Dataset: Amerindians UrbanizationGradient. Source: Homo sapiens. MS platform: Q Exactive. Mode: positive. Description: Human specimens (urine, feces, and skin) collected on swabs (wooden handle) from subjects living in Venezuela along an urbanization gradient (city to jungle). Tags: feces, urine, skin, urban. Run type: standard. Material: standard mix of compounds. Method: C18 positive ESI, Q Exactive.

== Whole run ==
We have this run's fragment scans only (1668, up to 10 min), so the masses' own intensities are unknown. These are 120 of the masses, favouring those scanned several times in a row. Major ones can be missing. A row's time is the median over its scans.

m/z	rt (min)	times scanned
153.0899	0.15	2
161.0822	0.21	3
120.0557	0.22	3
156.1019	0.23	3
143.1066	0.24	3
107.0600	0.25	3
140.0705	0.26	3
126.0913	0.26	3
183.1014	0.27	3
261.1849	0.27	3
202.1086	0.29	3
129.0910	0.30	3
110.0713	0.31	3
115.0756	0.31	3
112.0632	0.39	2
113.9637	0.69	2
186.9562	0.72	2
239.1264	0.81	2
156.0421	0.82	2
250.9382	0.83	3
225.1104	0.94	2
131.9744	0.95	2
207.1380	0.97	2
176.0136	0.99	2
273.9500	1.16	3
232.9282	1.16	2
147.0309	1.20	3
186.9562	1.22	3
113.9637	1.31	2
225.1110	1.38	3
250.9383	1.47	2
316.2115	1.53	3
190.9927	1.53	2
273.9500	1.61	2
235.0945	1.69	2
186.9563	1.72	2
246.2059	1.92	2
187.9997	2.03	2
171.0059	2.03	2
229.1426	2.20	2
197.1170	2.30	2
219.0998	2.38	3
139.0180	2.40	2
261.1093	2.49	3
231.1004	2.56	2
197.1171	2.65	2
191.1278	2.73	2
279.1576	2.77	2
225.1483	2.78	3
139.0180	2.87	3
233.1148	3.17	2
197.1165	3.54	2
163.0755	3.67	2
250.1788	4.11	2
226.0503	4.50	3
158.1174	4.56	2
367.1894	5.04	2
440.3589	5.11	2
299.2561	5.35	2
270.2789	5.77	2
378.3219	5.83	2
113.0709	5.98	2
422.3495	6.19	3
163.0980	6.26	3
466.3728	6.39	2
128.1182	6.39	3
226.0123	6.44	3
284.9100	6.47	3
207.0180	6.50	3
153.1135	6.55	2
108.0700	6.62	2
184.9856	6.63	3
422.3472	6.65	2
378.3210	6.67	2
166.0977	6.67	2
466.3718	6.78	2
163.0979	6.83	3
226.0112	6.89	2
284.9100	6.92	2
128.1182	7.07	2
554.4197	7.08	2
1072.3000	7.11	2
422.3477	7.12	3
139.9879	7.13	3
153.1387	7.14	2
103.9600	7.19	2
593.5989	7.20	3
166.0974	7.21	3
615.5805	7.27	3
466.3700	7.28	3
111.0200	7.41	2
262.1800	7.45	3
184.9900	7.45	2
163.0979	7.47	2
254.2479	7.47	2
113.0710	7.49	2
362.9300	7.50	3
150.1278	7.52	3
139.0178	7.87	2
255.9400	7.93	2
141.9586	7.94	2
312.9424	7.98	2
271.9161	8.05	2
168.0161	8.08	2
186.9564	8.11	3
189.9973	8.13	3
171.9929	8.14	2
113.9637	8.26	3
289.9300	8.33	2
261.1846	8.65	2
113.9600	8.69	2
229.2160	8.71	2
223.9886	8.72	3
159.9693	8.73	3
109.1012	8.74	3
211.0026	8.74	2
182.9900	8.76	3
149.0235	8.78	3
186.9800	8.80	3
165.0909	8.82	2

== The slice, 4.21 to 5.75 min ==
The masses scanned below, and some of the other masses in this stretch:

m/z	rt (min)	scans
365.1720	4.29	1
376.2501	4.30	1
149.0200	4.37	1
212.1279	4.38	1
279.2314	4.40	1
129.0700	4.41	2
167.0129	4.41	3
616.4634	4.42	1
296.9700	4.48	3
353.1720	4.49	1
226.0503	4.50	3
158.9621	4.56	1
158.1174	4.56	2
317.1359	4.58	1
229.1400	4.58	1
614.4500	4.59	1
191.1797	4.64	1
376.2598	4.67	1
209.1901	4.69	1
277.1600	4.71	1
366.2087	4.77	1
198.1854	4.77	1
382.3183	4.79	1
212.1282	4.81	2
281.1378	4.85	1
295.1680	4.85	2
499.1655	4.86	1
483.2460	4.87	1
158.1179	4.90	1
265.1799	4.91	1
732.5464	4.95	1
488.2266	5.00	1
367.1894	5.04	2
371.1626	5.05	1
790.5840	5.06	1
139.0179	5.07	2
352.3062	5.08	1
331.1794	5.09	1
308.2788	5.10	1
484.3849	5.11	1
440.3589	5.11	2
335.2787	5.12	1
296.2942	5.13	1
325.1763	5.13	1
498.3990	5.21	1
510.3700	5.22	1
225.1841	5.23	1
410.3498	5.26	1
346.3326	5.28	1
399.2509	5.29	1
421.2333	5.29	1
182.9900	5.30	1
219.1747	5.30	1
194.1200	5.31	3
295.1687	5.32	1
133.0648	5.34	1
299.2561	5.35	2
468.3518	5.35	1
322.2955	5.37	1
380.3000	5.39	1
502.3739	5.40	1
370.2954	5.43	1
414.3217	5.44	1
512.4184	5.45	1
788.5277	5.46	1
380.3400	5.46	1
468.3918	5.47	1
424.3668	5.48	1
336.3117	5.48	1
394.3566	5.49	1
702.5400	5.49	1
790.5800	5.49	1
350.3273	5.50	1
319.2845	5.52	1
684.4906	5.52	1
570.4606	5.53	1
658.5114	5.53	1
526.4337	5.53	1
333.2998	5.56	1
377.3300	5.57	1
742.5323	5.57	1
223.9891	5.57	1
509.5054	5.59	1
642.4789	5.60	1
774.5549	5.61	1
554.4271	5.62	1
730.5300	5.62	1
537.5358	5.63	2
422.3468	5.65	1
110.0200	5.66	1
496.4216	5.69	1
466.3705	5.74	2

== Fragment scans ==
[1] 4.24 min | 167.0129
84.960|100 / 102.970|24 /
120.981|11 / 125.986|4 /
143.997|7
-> Likely inorganic or metal-containing ion.

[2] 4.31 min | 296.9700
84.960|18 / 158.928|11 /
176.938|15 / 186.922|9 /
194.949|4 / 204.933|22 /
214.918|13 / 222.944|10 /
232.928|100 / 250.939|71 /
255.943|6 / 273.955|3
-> Likely inorganic or metal-containing ion.

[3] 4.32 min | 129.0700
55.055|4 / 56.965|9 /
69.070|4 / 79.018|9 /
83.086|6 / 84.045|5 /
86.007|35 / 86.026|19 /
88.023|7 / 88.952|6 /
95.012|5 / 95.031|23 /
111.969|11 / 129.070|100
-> Best ion formula, uncertain: C10H9+.

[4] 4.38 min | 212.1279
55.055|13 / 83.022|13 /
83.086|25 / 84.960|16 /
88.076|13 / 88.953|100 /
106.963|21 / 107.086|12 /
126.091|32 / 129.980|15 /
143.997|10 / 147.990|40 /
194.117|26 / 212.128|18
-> Best ion formula, uncertain: C11H18NO3+. Some main peaks are unassigned, so the spectrum may be mixed.

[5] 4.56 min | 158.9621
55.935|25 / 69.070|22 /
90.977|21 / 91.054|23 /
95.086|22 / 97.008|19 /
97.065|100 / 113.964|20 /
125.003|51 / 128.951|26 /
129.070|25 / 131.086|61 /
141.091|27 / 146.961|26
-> Likely salt cluster ion.

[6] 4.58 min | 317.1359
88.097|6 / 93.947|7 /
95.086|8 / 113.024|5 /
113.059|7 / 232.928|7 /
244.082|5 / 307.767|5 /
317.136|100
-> The ion is C16H22NaO5+. This scan alone may not settle the call.

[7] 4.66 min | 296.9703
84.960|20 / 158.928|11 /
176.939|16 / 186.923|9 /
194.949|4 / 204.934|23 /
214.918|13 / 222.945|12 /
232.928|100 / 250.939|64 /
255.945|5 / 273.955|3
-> Likely inorganic or metal-containing ion.

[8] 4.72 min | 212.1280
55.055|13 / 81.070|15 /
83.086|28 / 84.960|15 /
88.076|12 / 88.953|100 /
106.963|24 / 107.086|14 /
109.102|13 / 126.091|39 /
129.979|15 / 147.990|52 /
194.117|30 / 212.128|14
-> Best ion formula, uncertain: C11H18NO3+. Some main peaks are unassigned, so the spectrum may be mixed.

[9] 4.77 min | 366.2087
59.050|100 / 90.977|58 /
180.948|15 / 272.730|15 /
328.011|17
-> Best ion formula, uncertain: C20H32NO3S+. This ion alone may not settle the call.

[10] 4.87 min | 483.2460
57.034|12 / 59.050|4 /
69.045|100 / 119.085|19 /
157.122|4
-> Small ions: 69.045 C3H5N2+, 57.034 C3H5O+. No formula scored well. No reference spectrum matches.

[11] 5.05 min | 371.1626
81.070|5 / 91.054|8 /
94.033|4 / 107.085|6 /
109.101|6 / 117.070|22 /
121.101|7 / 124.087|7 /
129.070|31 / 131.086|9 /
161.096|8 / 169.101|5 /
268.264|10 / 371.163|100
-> Best ion formula, uncertain: C20H28KO4+. This ion alone may not settle the call.
Assigned peaks:
  m/z 81.070 C6H9+
  m/z 91.054 C7H7+
  m/z 107.085 C8H11+
  m/z 109.101 C8H13+
  m/z 117.070 C9H9+
  m/z 121.101 C9H13+
  m/z 129.070 C10H9+
  m/z 131.086 C10H11+
  m/z 161.096 C11H13O+
  m/z 169.101 C13H13+
  m/z 371.163 C20H28KO4+ (precursor)

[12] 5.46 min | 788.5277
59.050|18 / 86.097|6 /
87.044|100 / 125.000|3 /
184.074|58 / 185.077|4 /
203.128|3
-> Small ions: 87.044 C4H7O2+, 86.097 C5H12N+, 59.050 C3H7O+. No formula scored well. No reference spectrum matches.

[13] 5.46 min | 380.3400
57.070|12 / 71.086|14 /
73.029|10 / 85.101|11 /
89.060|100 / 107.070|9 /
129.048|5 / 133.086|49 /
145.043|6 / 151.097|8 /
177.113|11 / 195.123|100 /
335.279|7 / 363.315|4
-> Tentatively 3,6,9,12-Tetraoxatetracosan-1-ol, CCCCCCCCCCCCOCCOCCOCCOCCO or a related isomer (C20H42O5, [M+NH4]+). Likely class: Organooxygen compounds.
Assigned peaks:
  m/z 57.070 C4H9+
  m/z 71.086 C5H11+
  m/z 73.029 C3H5O2+
  m/z 85.101 C6H13+
  m/z 107.070 C4H11O3+
  m/z 151.097 C6H15O4+
  m/z 195.123 C8H19O5+
  m/z 335.279 C18H39O5+ (C2H7N lost)

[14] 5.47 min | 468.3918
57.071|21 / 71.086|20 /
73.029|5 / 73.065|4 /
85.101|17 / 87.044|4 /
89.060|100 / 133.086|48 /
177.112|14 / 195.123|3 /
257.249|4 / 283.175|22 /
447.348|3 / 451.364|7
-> Tentatively Hexaethylene glycol monododecyl ether, CCCCCCCCCCCCOCCOCCOCCOCCOCCOCCO or a related isomer (C24H50O7, [M+NH4]+).
Assigned peaks:
  m/z 57.071 C4H9+
  m/z 71.086 C5H11+
  m/z 73.029 C3H5O2+
  m/z 73.065 C4H9O+
  m/z 85.101 C6H13+
  m/z 87.044 C4H7O2+
  m/z 257.249 C16H33O2+
  m/z 283.175 C12H27O7+
  m/z 451.364 C24H51O7+ (NH3 lost)

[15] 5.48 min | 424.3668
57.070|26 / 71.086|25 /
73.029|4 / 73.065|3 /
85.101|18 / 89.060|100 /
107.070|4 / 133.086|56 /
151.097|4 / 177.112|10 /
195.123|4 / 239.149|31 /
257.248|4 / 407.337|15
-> Tentatively Laureth-5, CCCCCCCCCCCCOCCOCCOCCOCCOCCO or a related isomer (C22H46O6, [M+NH4]+). Likely class: Organooxygen compounds.
Assigned peaks:
  m/z 57.070 C4H9+
  m/z 71.086 C5H11+
  m/z 73.029 C3H5O2+
  m/z 85.101 C6H13+
  m/z 151.097 C6H15O4+
  m/z 239.149 C10H23O6+
  m/z 407.337 C22H47O6+ (NH3 lost)

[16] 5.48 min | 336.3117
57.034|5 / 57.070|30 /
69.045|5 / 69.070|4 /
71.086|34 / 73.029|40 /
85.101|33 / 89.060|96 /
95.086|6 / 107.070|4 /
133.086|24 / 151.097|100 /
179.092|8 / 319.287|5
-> Likely Triethylene Glycol Monododecyl Ether, CCCCCCCCCCCCOCCOCCOCCO or a close isomer (C18H38O4, [M+NH4]+). Likely class: Organooxygen compounds.
Assigned peaks:
  m/z 57.034 C3H5O+
  m/z 57.070 C4H9+
  m/z 69.070 C5H9+
  m/z 71.086 C5H11+
  m/z 73.029 C3H5O2+
  m/z 85.101 C6H13+
  m/z 95.086 C7H11+
  m/z 107.070 C4H11O3+
  m/z 151.097 C6H15O4+
  m/z 319.287 C18H39O4+ (NH3 lost)

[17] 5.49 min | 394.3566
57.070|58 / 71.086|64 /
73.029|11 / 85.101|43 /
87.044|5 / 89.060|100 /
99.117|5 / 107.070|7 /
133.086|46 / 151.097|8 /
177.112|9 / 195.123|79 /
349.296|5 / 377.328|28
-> Likely formula C21H44O5 ([M+NH4]+, ion C21H48NO5+). This scan alone may not settle the call.
Assigned peaks:
  m/z 57.070 C4H9+
  m/z 71.086 C5H11+
  m/z 73.029 C3H5O2+
  m/z 85.101 C6H13+
  m/z 87.044 C4H7O2+
  m/z 99.117 C7H15+
  m/z 107.070 C4H11O3+
  m/z 151.097 C6H15O4+
  m/z 195.123 C8H19O5+
  m/z 349.296 C19H41O5+ (C2H7N lost)
  m/z 377.328 C21H45O5+ (NH3 lost)
Structure candidates for C21H44O5 [M+NH4]+, most likely first:
  2-[2-[2-(2-tridecoxyethoxy)ethoxy]ethoxy]ethanol, CCCCCCCCCCCCCOCCOCCOCCOCCO 0.10
  2-[2-[2-(2-tridecan-7-yloxyethoxy)ethoxy]ethoxy]ethanol, CCCCCCC(CCCCCC)OCCOCCOCCOCCO 0.05
  CCCCCCCCCCCC(C)OCCOCCOCCOCCO (in silico) 0.04
  something else 0.81

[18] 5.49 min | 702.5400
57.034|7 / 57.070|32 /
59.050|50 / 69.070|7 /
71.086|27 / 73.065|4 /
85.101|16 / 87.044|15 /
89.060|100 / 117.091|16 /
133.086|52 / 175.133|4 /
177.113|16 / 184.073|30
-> Small ions: 89.060 C4H9O2+, 87.044 C4H7O2+, 85.101 C6H13+, 71.086 C5H11+, 69.070 C5H9+, 59.050 C3H7O+, 57.070 C4H9+, 57.034 C3H5O+. Possible markers: 89.060 (polyethylene glycol unit). No formula scored well. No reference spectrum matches.

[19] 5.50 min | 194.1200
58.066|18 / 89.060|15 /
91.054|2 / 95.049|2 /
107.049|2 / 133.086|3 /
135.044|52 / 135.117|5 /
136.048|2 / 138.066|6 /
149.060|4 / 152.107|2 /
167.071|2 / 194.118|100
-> Likely formula C11H15NO2 ([M+H]+, ion C11H16NO2+).
Assigned peaks:
  m/z 58.066 C3H8N+
  m/z 135.044 C8H7O2+ (C3H9N lost)
  m/z 135.117 C10H15+ (CHNO2 lost)
  m/z 149.060 C9H9O2+ (C2H7N lost)
  m/z 194.118 C11H16NO2+ (precursor)
Structure candidates for C11H15NO2 [M+H]+, most likely first:
  Butyl 4-aminobenzoate, CCCCOC(=O)c1ccc(N)cc1 0.20
  pentyl pyridine-4-carboxylate, CCCCCOC(=O)c1ccncc1 0.04
  something else 0.76

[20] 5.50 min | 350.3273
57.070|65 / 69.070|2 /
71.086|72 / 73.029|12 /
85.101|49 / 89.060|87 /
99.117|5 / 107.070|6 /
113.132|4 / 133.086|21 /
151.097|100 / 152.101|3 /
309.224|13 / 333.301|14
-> Tentatively 2-[2-(2-tridecoxyethoxy)ethoxy]ethanol, CCCCCCCCCCCCCOCCOCCOCCO or a related isomer (C19H40O4, [M+NH4]+). Likely class: Organooxygen compounds.
Assigned peaks:
  m/z 57.070 C4H9+
  m/z 71.086 C5H11+
  m/z 73.029 C3H5O2+
  m/z 85.101 C6H13+
  m/z 99.117 C7H15+
  m/z 107.070 C4H11O3+
  m/z 151.097 C6H15O4+
  m/z 333.301 C19H41O4+ (NH3 lost)

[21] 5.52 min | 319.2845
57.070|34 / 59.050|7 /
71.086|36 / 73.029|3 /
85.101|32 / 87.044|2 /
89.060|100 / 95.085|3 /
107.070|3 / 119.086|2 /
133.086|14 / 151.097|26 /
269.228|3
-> Elutes with scan 16, and together they fit one molecule, C18H38O4, as [M+NH4]+ there and [M+H]+ here. Neutral formula C18H38O4 ([M+H]+); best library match Triethylene Glycol Monododecyl Ether, SMILES C(CCCCCCCCC)CCOCCOCCOCCO. Branching and double-bond position are not determined by this spectrum.
Assigned peaks:
  m/z 57.070 C4H9+
  m/z 71.086 C5H11+
  m/z 85.101 C6H13+
  m/z 107.070 C4H11O3+
  m/z 151.097 C6H15O4+

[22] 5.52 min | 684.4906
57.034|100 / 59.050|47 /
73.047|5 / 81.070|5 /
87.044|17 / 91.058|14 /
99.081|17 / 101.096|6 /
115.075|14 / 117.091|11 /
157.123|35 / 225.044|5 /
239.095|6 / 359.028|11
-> Best ion formula, uncertain: C34H70NO12+.
Assigned peaks:
  m/z 57.034 C3H5O+
  m/z 59.050 C3H7O+
  m/z 81.070 C6H9+
  m/z 87.044 C4H7O2+
  m/z 99.081 C6H11O+
  m/z 101.096 C6H13O+
  m/z 115.075 C6H11O2+
  m/z 117.091 C6H13O2+
  m/z 157.123 C9H17O2+

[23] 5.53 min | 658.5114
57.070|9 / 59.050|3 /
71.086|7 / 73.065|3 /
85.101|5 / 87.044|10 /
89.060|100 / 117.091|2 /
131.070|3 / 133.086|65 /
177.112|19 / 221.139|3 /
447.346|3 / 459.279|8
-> Likely formula C33H68O11 ([M+NH4]+, ion C33H72NO11+).
Assigned peaks:
  m/z 57.070 C4H9+
  m/z 71.086 C5H11+
  m/z 85.101 C6H13+
  m/z 87.044 C4H7O2+
  m/z 89.060 C4H9O2+
  m/z 133.086 C6H13O3+
  m/z 177.112 C8H17O4+
  m/z 459.279 C20H43O11+
Structure candidates for C33H68O11 [M+NH4]+, most likely first:
  C13-Alcohol-10-ethoxylate, CCCCCCCCCCCCCOCCOCCOCCOCCOCCOCCOCCOCCOCCOCCO 0.23
  CCCCCCCCCCCC(C)OCCOCCOCCOCCOCCOCCOCCOCCOCCOCCO 0.20
  CC(C)CCCCCCCCCCOCCOCCOCCOCCOCCOCCOCCOCCOCCOCCO 0.05
  something else 0.52

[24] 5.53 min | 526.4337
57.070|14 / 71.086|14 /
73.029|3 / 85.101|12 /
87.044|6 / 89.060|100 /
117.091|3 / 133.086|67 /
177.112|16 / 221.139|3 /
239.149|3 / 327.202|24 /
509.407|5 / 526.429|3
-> Tentatively CCCCCCCCCCCCCOCCOCCOCCOCCOCCOCCOCCO or a related isomer (C27H56O8, [M+NH4]+). Likely class: Organooxygen compounds. This scan alone may not settle the call.
Assigned peaks:
  m/z 57.070 C4H9+
  m/z 71.086 C5H11+
  m/z 85.101 C6H13+
  m/z 87.044 C4H7O2+
  m/z 327.202 C14H31O8+
  m/z 509.407 C27H57O8+ (NH3 lost)
  m/z 526.429 C27H60NO8+ (precursor)

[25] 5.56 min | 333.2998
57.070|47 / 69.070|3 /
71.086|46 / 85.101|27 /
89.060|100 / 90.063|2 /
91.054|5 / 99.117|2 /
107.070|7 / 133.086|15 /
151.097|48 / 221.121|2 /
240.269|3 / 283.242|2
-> Appears at about the same time as scan 20, and the two masses fit one molecule, C19H40O4, as [M+NH4]+ there and [M+H]+ here. Tentatively 2-[2-(2-tridecoxyethoxy)ethoxy]ethanol, CCCCCCCCCCCCCOCCOCCOCCO or a related isomer (C19H40O4, [M+H]+).
Assigned peaks:
  m/z 57.070 C4H9+
  m/z 71.086 C5H11+
  m/z 85.101 C6H13+
  m/z 91.054 C7H7+
  m/z 107.070 C4H11O3+
  m/z 151.097 C6H15O4+

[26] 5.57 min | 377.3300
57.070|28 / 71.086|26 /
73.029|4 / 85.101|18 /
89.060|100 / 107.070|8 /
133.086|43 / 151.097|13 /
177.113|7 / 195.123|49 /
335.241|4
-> Appears at about the same time as scan 17, and the two masses fit one molecule, C21H44O5, as [M+NH4]+ there and [M+H]+ here. The ion is then C21H45O5+.
Assigned peaks:
  m/z 57.070 C4H9+
  m/z 71.086 C5H11+
  m/z 73.029 C3H5O2+
  m/z 85.101 C6H13+
  m/z 107.070 C4H11O3+
  m/z 151.097 C6H15O4+
  m/z 195.123 C8H19O5+
Structure candidates for C21H44O5 [M+H]+, most likely first:
  2-[2-[2-(2-tridecoxyethoxy)ethoxy]ethoxy]ethanol, CCCCCCCCCCCCCOCCOCCOCCOCCO 0.44
  something else 0.56

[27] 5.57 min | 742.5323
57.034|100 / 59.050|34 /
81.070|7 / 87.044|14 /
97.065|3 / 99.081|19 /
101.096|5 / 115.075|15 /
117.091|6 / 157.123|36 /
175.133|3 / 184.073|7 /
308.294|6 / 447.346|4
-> Small ions: 87.044 C4H7O2+, 81.070 C6H9+, 59.050 C3H7O+, 57.034 C3H5O+. No formula scored well. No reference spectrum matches.

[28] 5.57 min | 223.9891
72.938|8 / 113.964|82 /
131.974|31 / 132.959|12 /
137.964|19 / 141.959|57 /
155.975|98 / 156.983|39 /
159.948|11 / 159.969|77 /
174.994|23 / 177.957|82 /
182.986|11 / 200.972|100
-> Likely inorganic or metal-containing ion.

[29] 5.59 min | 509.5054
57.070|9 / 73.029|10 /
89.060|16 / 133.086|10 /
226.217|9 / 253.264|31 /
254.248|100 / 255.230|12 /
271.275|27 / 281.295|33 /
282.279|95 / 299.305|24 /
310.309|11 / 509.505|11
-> Likely N-[2-(tetradecanoylamino)ethyl]hexadecanamide, CCCCCCCCCCCCCCCC(=O)NCCNC(=O)CCCCCCCCCCCCC or a close isomer (C32H64N2O2, [M+H]+).
Assigned peaks:
  m/z 57.070 C4H9+
  m/z 73.029 C3H5O2+
  m/z 226.217 C14H28NO+
  m/z 253.264 C16H33N2+
  m/z 254.248 C16H32NO+
  m/z 271.275 C16H35N2O+
  m/z 281.295 C18H37N2+
  m/z 282.279 C18H36NO+
  m/z 299.305 C18H39N2O+
  m/z 310.309 C20H40NO+
  m/z 509.505 C32H65N2O2+ (precursor)

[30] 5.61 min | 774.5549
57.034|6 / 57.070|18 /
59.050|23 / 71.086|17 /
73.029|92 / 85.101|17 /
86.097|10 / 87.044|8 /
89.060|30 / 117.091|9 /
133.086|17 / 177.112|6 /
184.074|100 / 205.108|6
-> Small ions: 89.060 C4H9O2+, 87.044 C4H7O2+, 86.097 C5H12N+, 85.101 C6H13+, 73.029 C3H5O2+, 71.086 C5H11+, 59.050 C3H7O+, 57.070 C4H9+, 57.034 C3H5O+. Possible markers: 89.060 (polyethylene glycol unit). No formula scored well. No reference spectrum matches.

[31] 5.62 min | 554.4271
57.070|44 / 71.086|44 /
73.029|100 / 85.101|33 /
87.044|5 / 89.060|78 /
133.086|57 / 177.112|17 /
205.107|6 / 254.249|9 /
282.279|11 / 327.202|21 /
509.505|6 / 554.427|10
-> Likely formula C28H56O9 ([M+NH4]+, ion C28H60NO9+). This scan alone may not settle the call.
Assigned peaks:
  m/z 57.070 C4H9+
  m/z 71.086 C5H11+
  m/z 73.029 C3H5O2+
  m/z 85.101 C6H13+
  m/z 87.044 C4H7O2+
  m/z 89.060 C4H9O2+
  m/z 133.086 C6H13O3+
  m/z 177.112 C8H17O4+
  m/z 205.107 C9H17O5+
  m/z 254.249 C16H32NO+
  m/z 282.279 C18H36NO+
  m/z 327.202 C14H31O8+
  m/z 554.427 C28H60NO9+ (precursor)
Structure candidates for C28H56O9 [M+NH4]+, most likely first:
  CCCCCCCCCCCCCC(=O)OCCOCCOCCOCCOCCOCCOCCO 0.21
  something else 0.79

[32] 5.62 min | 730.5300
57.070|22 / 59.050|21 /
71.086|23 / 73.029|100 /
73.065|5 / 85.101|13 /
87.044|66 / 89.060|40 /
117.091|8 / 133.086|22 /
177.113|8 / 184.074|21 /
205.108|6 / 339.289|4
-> Tentatively CCCCCCCCCCCCCC(=O)OCCOCCOCCOCCOCCOCCOCCOCCOCCOCCOCCO or a related isomer (C36H72O13, [M+NH4]+). This scan alone may not settle the call.
Assigned peaks:
  m/z 57.070 C4H9+
  m/z 59.050 C3H7O+
  m/z 71.086 C5H11+
  m/z 73.029 C3H5O2+
  m/z 73.065 C4H9O+
  m/z 85.101 C6H13+
  m/z 87.044 C4H7O2+
  m/z 89.060 C4H9O2+
  m/z 117.091 C6H13O2+
  m/z 133.086 C6H13O3+
  m/z 177.113 C8H17O4+
  m/z 205.108 C9H17O5+

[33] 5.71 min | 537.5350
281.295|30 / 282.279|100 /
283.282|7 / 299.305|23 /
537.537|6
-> Tentatively N-[2-(hexadecanoylamino)ethyl]hexadecanamide, CCCCCCCCCCCCCCCC(=O)NCCNC(=O)CCCCCCCCCCCCCCC or a related isomer (C34H68N2O2, [M+H]+). Likely class: Fatty Acyls.
Assigned peaks:
  m/z 281.295 C18H37N2+
  m/z 282.279 C18H36NO+
  m/z 299.305 C18H39N2O+
  m/z 537.537 C34H69N2O2+ (precursor)

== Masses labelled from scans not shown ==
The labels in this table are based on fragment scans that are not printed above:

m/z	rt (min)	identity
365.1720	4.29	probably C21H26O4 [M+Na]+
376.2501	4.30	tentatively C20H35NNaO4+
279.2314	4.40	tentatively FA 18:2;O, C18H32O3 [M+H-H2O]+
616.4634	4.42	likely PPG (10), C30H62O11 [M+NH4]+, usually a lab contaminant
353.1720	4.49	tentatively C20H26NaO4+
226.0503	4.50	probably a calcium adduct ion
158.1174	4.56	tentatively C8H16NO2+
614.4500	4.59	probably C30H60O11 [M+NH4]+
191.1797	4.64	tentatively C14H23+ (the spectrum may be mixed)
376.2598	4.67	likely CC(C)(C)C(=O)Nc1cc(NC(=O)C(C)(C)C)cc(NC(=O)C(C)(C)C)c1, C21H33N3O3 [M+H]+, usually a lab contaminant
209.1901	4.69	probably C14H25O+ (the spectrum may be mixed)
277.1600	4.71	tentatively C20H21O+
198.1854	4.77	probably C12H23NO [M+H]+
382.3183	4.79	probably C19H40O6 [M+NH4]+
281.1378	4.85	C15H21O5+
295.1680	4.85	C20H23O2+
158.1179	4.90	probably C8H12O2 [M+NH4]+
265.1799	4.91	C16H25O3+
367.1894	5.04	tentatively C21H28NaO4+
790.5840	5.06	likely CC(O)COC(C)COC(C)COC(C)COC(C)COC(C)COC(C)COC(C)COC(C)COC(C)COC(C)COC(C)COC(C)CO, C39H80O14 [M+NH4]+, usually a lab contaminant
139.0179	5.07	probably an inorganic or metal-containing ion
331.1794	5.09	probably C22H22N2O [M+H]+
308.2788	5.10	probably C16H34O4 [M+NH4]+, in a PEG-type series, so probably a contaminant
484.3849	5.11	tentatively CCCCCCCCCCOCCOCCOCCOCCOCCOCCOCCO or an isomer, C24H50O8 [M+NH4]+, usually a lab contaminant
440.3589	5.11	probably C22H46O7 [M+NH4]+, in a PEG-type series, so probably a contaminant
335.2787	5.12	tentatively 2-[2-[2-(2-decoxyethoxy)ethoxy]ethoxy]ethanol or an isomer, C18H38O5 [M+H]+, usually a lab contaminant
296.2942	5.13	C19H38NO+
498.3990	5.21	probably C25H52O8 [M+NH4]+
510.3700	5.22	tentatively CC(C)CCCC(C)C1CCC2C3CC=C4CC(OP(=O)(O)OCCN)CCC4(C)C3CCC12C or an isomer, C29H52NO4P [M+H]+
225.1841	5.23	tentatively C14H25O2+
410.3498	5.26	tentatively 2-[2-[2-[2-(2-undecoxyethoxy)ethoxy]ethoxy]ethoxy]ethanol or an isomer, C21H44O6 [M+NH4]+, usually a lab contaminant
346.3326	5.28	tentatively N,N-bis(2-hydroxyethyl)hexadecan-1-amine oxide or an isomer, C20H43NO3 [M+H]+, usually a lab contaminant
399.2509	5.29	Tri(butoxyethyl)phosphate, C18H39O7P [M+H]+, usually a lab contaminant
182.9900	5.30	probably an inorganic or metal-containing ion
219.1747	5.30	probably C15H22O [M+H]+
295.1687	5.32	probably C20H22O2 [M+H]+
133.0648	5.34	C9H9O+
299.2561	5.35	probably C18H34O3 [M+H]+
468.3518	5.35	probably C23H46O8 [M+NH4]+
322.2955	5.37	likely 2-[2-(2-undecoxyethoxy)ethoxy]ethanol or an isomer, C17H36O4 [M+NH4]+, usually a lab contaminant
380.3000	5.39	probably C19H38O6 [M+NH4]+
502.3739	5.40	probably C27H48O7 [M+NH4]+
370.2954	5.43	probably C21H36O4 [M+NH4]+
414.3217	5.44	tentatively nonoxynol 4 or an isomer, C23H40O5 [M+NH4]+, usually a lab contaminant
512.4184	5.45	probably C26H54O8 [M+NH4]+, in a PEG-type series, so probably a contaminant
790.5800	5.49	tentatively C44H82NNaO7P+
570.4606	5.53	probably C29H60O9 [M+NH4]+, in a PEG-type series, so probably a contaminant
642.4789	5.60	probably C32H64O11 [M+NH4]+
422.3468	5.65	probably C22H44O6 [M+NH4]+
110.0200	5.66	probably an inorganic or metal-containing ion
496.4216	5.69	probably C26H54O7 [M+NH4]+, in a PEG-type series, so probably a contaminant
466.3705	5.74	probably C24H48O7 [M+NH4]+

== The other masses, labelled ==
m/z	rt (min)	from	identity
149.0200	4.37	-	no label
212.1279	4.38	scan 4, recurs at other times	tentatively C11H18NO3+ (the spectrum may be mixed) (perhaps background, or a peak's tail)
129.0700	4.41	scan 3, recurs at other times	tentatively C10H9+ (perhaps background, or a peak's tail)
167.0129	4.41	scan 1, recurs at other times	probably an inorganic or metal-containing ion (perhaps background, or a peak's tail)
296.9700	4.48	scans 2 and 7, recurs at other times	probably an inorganic or metal-containing ion (perhaps background, or a peak's tail)
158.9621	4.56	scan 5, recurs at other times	probably a salt cluster ion (perhaps background, or a peak's tail)
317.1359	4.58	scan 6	probably C16H22NaO5+
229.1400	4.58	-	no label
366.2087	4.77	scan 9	tentatively C20H32NO3S+
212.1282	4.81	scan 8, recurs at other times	tentatively C11H18NO3+ (the spectrum may be mixed) (perhaps background, or a peak's tail)
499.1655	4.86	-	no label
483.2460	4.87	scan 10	no label
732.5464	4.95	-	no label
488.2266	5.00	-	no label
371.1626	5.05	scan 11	tentatively C20H28KO4+
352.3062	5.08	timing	probably [M+NH4]+ of the molecule that gives 335.2787 (C18H38O5), usually a lab contaminant
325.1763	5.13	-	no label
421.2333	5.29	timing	probably [M+Na]+ of the molecule that gives 399.2509 (Tri(butoxyethyl)phosphate), usually a lab contaminant
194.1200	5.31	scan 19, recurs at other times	probably C11H15NO2 [M+H]+ (perhaps background, or a peak's tail)
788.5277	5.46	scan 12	no label
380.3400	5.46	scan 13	tentatively 3,6,9,12-Tetraoxatetracosan-1-ol or an isomer, C20H42O5 [M+NH4]+, usually a lab contaminant
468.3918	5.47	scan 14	tentatively Hexaethylene glycol monododecyl ether or an isomer, C24H50O7 [M+NH4]+, usually a lab contaminant
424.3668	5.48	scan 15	tentatively Laureth-5 or an isomer, C22H46O6 [M+NH4]+, usually a lab contaminant
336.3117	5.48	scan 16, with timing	probably [M+NH4]+ of the molecule that gives 319.2845 (putatively Triethylene Glycol Monododecyl Ether or an isomer), usually a lab contaminant
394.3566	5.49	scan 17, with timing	probably [M+NH4]+ of the molecule that gives 377.3300 (C21H44O5)
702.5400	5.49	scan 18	no label
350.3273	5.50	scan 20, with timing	probably [M+NH4]+ of the molecule that gives 333.2998 (tentatively 2-[2-(2-tridecoxyethoxy)ethoxy]ethanol or an isomer), usually a lab contaminant
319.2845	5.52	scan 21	putatively Triethylene Glycol Monododecyl Ether or an isomer, C18H38O4 [M+H]+, usually a lab contaminant
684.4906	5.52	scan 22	tentatively C34H70NO12+
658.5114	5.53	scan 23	probably C33H68O11 [M+NH4]+
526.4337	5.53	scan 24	tentatively CCCCCCCCCCCCCOCCOCCOCCOCCOCCOCCOCCO or an isomer, C27H56O8 [M+NH4]+, usually a lab contaminant
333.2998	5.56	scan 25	tentatively 2-[2-(2-tridecoxyethoxy)ethoxy]ethanol or an isomer, C19H40O4 [M+H]+, usually a lab contaminant
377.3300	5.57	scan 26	probably C21H44O5 [M+H]+
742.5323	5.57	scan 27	no label
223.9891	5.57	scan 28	probably an inorganic or metal-containing ion
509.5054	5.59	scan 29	likely N-[2-(tetradecanoylamino)ethyl]hexadecanamide or an isomer, C32H64N2O2 [M+H]+, usually a lab contaminant
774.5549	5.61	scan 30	no label
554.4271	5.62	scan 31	probably C28H56O9 [M+NH4]+
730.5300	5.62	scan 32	tentatively CCCCCCCCCCCCCC(=O)OCCOCCOCCOCCOCCOCCOCCOCCOCCOCCOCCO or an isomer, C36H72O13 [M+NH4]+, usually a lab contaminant
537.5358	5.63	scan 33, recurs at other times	tentatively N-[2-(hexadecanoylamino)ethyl]hexadecanamide or an isomer, C34H68N2O2 [M+H]+, usually a lab contaminant (perhaps background, or a peak's tail)

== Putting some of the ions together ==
- At 5.12 min, 2 masses probably come from one molecule, tentatively 2-[2-[2-(2-decoxyethoxy)ethoxy]ethoxy]ethanol or an isomer (C18H38O5), usually a lab contaminant: 335.2787 [M+H]+ and 352.3062 [M+NH4]+.
- At 5.29 min, 2 masses probably come from one molecule, Tri(butoxyethyl)phosphate (C18H39O7P), usually a lab contaminant: 399.2509 [M+H]+ and 421.2333 [M+Na]+.
- At 5.52 min, 2 masses probably come from one molecule, putatively Triethylene Glycol Monododecyl Ether or an isomer (C18H38O4), usually a lab contaminant: 319.2845 [M+H]+ and 336.3117 [M+NH4]+.
- At 5.56 min, 2 masses probably come from one molecule, tentatively 2-[2-(2-tridecoxyethoxy)ethoxy]ethanol or an isomer (C19H40O4), usually a lab contaminant: 333.2998 [M+H]+ and 350.3273 [M+NH4]+.
- At 5.57 min, 2 masses probably come from one molecule, C21H44O5: 377.3300 [M+H]+ and 394.3566 [M+NH4]+.